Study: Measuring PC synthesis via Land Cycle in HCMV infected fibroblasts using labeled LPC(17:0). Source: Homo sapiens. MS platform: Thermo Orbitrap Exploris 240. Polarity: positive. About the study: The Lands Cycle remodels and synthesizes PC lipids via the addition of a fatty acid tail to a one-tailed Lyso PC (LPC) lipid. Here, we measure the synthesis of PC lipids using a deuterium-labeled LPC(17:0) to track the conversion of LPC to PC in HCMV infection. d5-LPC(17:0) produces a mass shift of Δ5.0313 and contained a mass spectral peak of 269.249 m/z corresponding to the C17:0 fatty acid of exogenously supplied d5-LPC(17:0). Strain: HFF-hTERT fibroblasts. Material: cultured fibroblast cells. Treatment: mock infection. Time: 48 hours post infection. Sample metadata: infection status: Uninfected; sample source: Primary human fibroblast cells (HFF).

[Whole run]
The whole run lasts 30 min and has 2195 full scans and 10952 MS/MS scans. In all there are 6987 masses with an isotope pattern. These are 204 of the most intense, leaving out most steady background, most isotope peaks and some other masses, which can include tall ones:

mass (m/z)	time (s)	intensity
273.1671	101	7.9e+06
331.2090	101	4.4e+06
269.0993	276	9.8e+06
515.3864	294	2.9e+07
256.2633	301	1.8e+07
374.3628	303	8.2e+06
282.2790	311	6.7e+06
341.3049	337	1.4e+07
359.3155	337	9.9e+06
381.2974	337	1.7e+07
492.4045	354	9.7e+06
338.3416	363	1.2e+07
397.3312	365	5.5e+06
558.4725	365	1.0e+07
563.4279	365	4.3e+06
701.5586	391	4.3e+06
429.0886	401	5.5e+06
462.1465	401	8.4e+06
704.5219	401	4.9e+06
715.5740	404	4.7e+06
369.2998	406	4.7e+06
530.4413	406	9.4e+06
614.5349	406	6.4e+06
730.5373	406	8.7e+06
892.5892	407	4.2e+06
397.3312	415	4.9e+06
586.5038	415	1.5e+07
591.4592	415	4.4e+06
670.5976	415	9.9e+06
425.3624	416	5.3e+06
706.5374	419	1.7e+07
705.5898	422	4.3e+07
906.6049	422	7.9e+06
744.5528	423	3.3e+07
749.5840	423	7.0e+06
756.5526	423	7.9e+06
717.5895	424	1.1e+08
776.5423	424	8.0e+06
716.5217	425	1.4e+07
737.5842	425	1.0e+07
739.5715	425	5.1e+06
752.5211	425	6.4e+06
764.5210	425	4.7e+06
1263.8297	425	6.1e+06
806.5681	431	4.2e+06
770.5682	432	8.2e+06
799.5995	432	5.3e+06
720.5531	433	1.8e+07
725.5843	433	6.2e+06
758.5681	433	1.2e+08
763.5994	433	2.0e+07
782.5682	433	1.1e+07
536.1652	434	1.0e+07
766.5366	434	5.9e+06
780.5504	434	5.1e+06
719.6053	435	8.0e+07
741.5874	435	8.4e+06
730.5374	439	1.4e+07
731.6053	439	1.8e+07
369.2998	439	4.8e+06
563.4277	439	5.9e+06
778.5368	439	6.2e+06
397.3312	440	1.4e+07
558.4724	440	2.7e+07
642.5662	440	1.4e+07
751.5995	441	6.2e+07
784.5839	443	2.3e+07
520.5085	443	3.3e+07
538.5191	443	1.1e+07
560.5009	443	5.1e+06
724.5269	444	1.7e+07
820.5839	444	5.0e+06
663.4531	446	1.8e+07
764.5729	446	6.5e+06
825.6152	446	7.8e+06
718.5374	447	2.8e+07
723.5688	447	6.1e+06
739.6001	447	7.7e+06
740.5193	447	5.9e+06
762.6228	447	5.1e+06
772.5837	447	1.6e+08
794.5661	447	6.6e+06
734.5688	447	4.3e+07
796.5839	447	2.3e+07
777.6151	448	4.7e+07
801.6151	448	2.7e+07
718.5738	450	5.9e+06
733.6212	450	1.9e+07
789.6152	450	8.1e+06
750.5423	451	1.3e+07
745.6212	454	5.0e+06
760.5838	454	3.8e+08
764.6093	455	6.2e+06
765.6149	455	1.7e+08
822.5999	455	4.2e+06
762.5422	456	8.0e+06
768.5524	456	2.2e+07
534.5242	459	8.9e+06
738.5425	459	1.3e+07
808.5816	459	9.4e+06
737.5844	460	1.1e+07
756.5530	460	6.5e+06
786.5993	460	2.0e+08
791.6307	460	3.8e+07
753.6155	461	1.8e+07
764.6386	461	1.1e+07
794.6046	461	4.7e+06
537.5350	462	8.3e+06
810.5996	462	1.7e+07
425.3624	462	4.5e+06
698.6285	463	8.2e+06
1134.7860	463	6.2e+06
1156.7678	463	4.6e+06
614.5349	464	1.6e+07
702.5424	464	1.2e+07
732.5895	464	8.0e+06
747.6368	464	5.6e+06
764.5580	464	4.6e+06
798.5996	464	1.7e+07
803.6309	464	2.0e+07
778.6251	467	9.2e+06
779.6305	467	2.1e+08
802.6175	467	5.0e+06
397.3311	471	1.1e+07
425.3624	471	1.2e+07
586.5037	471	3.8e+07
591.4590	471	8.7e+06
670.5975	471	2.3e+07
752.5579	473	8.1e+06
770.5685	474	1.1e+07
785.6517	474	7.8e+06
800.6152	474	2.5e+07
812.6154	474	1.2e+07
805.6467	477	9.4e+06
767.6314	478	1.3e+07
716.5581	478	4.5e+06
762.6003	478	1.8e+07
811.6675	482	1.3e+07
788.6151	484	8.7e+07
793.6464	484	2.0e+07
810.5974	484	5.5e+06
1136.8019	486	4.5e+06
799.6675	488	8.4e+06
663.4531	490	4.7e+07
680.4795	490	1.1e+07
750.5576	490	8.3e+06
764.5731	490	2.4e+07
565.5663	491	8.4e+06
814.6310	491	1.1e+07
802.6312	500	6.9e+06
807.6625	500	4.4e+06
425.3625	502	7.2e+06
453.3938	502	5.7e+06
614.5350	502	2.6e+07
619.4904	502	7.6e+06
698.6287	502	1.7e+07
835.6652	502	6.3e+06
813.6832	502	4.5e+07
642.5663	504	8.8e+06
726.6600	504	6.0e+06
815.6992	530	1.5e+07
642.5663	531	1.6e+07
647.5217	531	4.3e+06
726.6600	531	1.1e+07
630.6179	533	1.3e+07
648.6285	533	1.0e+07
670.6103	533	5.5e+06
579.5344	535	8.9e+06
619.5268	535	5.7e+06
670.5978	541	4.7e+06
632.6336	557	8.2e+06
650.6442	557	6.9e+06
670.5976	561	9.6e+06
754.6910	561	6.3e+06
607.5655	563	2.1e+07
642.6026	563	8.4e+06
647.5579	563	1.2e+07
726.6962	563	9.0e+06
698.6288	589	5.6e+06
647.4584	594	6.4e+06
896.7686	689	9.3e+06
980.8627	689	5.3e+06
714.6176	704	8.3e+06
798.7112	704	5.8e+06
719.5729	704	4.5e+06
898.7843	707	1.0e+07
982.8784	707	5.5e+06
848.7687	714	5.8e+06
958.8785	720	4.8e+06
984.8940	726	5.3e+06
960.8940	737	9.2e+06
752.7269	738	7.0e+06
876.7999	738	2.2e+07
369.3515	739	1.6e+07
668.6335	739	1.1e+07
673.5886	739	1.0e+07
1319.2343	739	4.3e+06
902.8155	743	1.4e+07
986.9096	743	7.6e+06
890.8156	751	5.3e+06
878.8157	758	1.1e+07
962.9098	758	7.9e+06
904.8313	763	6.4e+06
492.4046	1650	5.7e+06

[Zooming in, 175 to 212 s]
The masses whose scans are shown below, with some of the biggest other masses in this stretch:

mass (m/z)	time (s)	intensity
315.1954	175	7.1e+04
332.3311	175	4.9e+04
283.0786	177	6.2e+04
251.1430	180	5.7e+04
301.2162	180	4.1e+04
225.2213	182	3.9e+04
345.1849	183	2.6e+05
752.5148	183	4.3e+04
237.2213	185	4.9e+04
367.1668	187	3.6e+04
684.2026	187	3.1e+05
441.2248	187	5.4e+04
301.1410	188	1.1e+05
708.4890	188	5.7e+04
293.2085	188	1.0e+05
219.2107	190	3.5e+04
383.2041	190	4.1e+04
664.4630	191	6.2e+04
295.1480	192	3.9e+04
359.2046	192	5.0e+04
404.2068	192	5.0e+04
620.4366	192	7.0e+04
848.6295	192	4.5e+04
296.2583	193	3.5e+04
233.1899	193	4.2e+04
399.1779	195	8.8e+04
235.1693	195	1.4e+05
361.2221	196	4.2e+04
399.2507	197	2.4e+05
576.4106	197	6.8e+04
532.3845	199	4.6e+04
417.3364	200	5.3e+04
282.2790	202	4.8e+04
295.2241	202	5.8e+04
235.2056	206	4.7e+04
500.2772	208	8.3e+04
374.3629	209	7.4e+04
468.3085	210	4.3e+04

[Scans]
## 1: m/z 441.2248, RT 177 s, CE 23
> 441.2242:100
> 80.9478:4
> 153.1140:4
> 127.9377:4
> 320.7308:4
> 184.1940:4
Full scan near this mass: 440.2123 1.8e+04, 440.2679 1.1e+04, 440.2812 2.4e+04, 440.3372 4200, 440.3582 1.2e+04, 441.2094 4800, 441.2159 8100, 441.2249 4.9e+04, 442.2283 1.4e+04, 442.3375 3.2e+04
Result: Ion formula C24H34NaO6+; adduct and structure open. This scan alone may not settle the call.

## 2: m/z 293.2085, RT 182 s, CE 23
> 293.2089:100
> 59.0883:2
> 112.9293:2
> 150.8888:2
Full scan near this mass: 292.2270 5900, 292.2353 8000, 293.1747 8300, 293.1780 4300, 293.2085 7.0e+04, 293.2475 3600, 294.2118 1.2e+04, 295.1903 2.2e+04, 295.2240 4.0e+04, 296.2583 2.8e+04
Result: Tentative composition C16H30NaO3+. Another ion of the same compound would help confirm this.

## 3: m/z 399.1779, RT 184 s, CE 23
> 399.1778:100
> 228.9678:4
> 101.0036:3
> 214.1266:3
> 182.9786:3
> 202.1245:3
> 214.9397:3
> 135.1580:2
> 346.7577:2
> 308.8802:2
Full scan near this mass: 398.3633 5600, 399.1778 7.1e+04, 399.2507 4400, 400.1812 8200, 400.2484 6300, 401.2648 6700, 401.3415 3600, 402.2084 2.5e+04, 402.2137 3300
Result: Tentative composition C18H32KO7+. Another ion of the same compound would help confirm this.

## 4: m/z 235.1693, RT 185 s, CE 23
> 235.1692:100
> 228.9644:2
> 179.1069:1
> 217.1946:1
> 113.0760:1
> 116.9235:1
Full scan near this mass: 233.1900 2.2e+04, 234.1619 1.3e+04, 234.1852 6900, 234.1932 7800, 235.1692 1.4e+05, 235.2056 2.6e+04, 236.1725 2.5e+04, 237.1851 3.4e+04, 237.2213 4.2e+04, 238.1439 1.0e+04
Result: Tentative composition C15H23O2+.

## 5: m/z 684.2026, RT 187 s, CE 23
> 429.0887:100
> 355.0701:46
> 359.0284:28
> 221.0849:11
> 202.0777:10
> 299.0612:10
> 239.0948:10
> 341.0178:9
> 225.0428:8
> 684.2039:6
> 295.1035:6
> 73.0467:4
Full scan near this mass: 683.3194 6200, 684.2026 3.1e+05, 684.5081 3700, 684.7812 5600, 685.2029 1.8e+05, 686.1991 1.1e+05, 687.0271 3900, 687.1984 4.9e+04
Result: Reads as siloxane background ion. Estimated probability 0.95.

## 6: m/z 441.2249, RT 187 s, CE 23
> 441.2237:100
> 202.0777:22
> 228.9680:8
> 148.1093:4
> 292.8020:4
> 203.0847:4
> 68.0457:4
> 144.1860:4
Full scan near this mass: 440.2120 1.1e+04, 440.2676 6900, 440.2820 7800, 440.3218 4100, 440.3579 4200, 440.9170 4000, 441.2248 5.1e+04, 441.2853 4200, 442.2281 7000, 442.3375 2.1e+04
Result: Tentative composition C24H34NaO6+. This scan alone may not settle the call. Estimated probability 0.83.
Peak formulas, by exact mass:
m/z 202.0777 C16H10+•
m/z 203.0847 C16H11+
m/z 441.2237 C24H34NaO6+ (precursor)
Candidates for C24H34O6 [M+Na]+, with the chance of each:
COCC(Cc1ccc(OC)c(OC)c1)C(COC)Cc1ccc(OC)c(OC)c1, p=24%
something else, p=76%

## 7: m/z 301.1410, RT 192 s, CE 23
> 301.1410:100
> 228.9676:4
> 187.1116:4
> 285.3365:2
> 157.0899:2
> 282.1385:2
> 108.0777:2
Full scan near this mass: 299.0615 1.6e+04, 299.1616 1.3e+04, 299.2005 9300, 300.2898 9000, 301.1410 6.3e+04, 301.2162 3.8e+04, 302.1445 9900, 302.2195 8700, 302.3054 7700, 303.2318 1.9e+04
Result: Ion formula C16H22NaO4+; adduct and structure open. This scan alone may not settle the call.

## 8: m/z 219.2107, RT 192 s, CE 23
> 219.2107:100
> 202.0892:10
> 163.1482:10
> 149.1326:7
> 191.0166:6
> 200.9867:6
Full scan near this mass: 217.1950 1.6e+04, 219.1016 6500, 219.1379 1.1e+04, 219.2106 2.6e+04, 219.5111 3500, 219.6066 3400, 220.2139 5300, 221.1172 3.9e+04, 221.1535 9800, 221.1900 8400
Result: Tentative composition C16H27+.

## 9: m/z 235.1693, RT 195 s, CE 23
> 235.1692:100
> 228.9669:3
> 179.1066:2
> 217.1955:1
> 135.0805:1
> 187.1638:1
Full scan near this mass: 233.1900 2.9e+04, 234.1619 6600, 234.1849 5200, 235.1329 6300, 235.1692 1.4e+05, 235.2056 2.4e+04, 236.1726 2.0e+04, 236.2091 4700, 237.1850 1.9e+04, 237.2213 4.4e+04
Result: Tentative composition C15H23O2+.

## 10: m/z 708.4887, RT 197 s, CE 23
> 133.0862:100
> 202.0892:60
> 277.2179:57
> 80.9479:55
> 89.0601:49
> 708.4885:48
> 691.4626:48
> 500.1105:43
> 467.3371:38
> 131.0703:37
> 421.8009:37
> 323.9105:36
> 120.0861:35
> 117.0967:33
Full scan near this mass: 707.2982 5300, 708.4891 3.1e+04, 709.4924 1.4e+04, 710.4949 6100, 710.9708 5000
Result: Ion formula C36H70NO12+; adduct and structure open. This scan alone may not settle the call.

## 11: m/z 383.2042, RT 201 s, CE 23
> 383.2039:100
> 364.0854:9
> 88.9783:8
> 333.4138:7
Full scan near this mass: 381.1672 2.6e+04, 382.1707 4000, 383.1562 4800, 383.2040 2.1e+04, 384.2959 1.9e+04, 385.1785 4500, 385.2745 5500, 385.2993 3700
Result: Ion formula C18H32NaO7+; adduct and structure open. This scan alone may not settle the call.

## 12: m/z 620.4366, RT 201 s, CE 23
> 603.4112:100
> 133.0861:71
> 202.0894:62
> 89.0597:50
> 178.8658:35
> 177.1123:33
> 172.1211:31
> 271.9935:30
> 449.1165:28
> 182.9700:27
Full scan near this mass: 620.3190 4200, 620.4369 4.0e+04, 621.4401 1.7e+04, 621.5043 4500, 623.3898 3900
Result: Ion C32H62NO10+, likely [M+NH4]+ of C32H58O10; structure open. Estimated probability 0.74.
Peak formulas, by exact mass:
m/z 89.0597 C4H9O2+
m/z 133.0861 C6H13O3+
m/z 177.1123 C8H17O4+
m/z 603.4112 C32H59O10+ (loss of NH3)
Candidates for C32H58O10 [M+NH4]+, with the chance of each:
CCCCCCCCc1ccc(OCCOCCOCCOCCOCCOCCOCCOCCOCCO)cc1, p=46%
something else, p=54%

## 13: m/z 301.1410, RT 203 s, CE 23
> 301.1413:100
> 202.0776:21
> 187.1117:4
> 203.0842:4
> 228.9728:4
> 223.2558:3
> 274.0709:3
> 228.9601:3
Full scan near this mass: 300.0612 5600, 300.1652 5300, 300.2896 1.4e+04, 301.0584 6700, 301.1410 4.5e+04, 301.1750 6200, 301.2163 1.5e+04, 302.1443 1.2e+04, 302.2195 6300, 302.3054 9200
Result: Tentative composition C16H22NaO4+. This scan alone may not settle the call.

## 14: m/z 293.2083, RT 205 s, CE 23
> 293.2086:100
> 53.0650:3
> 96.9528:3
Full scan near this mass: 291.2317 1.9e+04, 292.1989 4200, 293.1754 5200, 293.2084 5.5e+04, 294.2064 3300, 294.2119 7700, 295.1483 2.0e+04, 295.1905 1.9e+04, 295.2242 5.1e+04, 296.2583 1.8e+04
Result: Ion formula C16H30NaO3+; adduct and structure open. Another ion of the same compound would help confirm this.

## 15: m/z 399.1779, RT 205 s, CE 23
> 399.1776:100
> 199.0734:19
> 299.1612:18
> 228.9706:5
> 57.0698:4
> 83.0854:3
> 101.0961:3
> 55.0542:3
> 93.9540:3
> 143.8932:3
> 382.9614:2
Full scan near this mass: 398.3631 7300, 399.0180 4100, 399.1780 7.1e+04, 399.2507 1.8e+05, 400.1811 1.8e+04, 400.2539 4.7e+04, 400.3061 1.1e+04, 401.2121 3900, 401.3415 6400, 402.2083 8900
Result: Tentative composition C21H28NaO6+. This scan alone may not settle the call. Estimated probability 0.70. The spectrum may be mixed.
Peak formulas, by exact mass:
m/z 55.0542 C4H7+
m/z 57.0698 C4H9+
m/z 83.0854 C6H11+
m/z 101.0961 C6H13O+
m/z 199.0734 C11H12NaO2+
m/z 299.1612 C17H24NaO3+ (loss of C4H4O3)
m/z 399.1776 C21H28NaO6+ (precursor)

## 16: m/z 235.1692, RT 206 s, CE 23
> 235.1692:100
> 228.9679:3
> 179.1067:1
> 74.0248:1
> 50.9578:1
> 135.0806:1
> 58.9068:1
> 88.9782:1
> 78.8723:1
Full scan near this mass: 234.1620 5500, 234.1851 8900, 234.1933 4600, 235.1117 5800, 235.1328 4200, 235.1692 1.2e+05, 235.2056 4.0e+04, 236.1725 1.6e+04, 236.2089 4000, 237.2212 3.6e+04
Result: Ion formula C15H23O2+; adduct and structure open. This scan alone may not settle the call.

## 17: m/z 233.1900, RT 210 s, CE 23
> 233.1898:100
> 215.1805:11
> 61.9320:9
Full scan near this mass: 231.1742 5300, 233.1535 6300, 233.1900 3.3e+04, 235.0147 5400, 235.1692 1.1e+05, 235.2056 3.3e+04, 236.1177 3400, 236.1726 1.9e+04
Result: Ion formula C16H25O+; adduct and structure open. This scan alone may not settle the call.

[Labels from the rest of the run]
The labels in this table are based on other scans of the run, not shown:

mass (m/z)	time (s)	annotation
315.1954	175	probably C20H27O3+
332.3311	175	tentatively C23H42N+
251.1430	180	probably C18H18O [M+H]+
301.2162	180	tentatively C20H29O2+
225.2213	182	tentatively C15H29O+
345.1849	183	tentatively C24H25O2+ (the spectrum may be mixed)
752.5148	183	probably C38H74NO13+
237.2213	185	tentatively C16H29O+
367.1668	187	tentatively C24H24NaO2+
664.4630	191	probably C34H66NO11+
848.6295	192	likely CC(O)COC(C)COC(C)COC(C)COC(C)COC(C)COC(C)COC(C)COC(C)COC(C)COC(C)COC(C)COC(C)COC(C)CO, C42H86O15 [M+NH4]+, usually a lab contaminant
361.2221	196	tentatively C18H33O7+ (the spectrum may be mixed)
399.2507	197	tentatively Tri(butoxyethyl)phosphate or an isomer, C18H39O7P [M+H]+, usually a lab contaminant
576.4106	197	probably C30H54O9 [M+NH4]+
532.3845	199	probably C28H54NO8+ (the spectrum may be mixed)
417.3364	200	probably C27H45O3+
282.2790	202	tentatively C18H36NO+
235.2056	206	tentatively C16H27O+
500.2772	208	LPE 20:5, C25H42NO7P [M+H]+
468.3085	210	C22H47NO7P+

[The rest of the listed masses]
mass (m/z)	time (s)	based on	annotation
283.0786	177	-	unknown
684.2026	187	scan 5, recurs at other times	probably a siloxane background ion (perhaps background, or a peak's tail)
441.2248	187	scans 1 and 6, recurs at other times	probably C24H34NaO6+ (perhaps background, or a peak's tail)
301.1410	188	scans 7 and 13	probably C16H22NaO4+
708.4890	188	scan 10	probably C36H70NO12+
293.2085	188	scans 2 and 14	tentatively C16H30NaO3+
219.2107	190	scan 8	tentatively C16H27+
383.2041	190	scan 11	probably C18H32NaO7+
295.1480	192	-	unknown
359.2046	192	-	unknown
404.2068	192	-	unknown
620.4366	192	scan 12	probably C32H58O10 [M+NH4]+
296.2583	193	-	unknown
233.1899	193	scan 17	probably C16H25O+
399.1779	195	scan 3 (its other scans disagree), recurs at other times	tentatively C18H32KO7+ (perhaps background, or a peak's tail)
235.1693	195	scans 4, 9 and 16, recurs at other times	tentatively C15H23O2+ (perhaps background, or a peak's tail)
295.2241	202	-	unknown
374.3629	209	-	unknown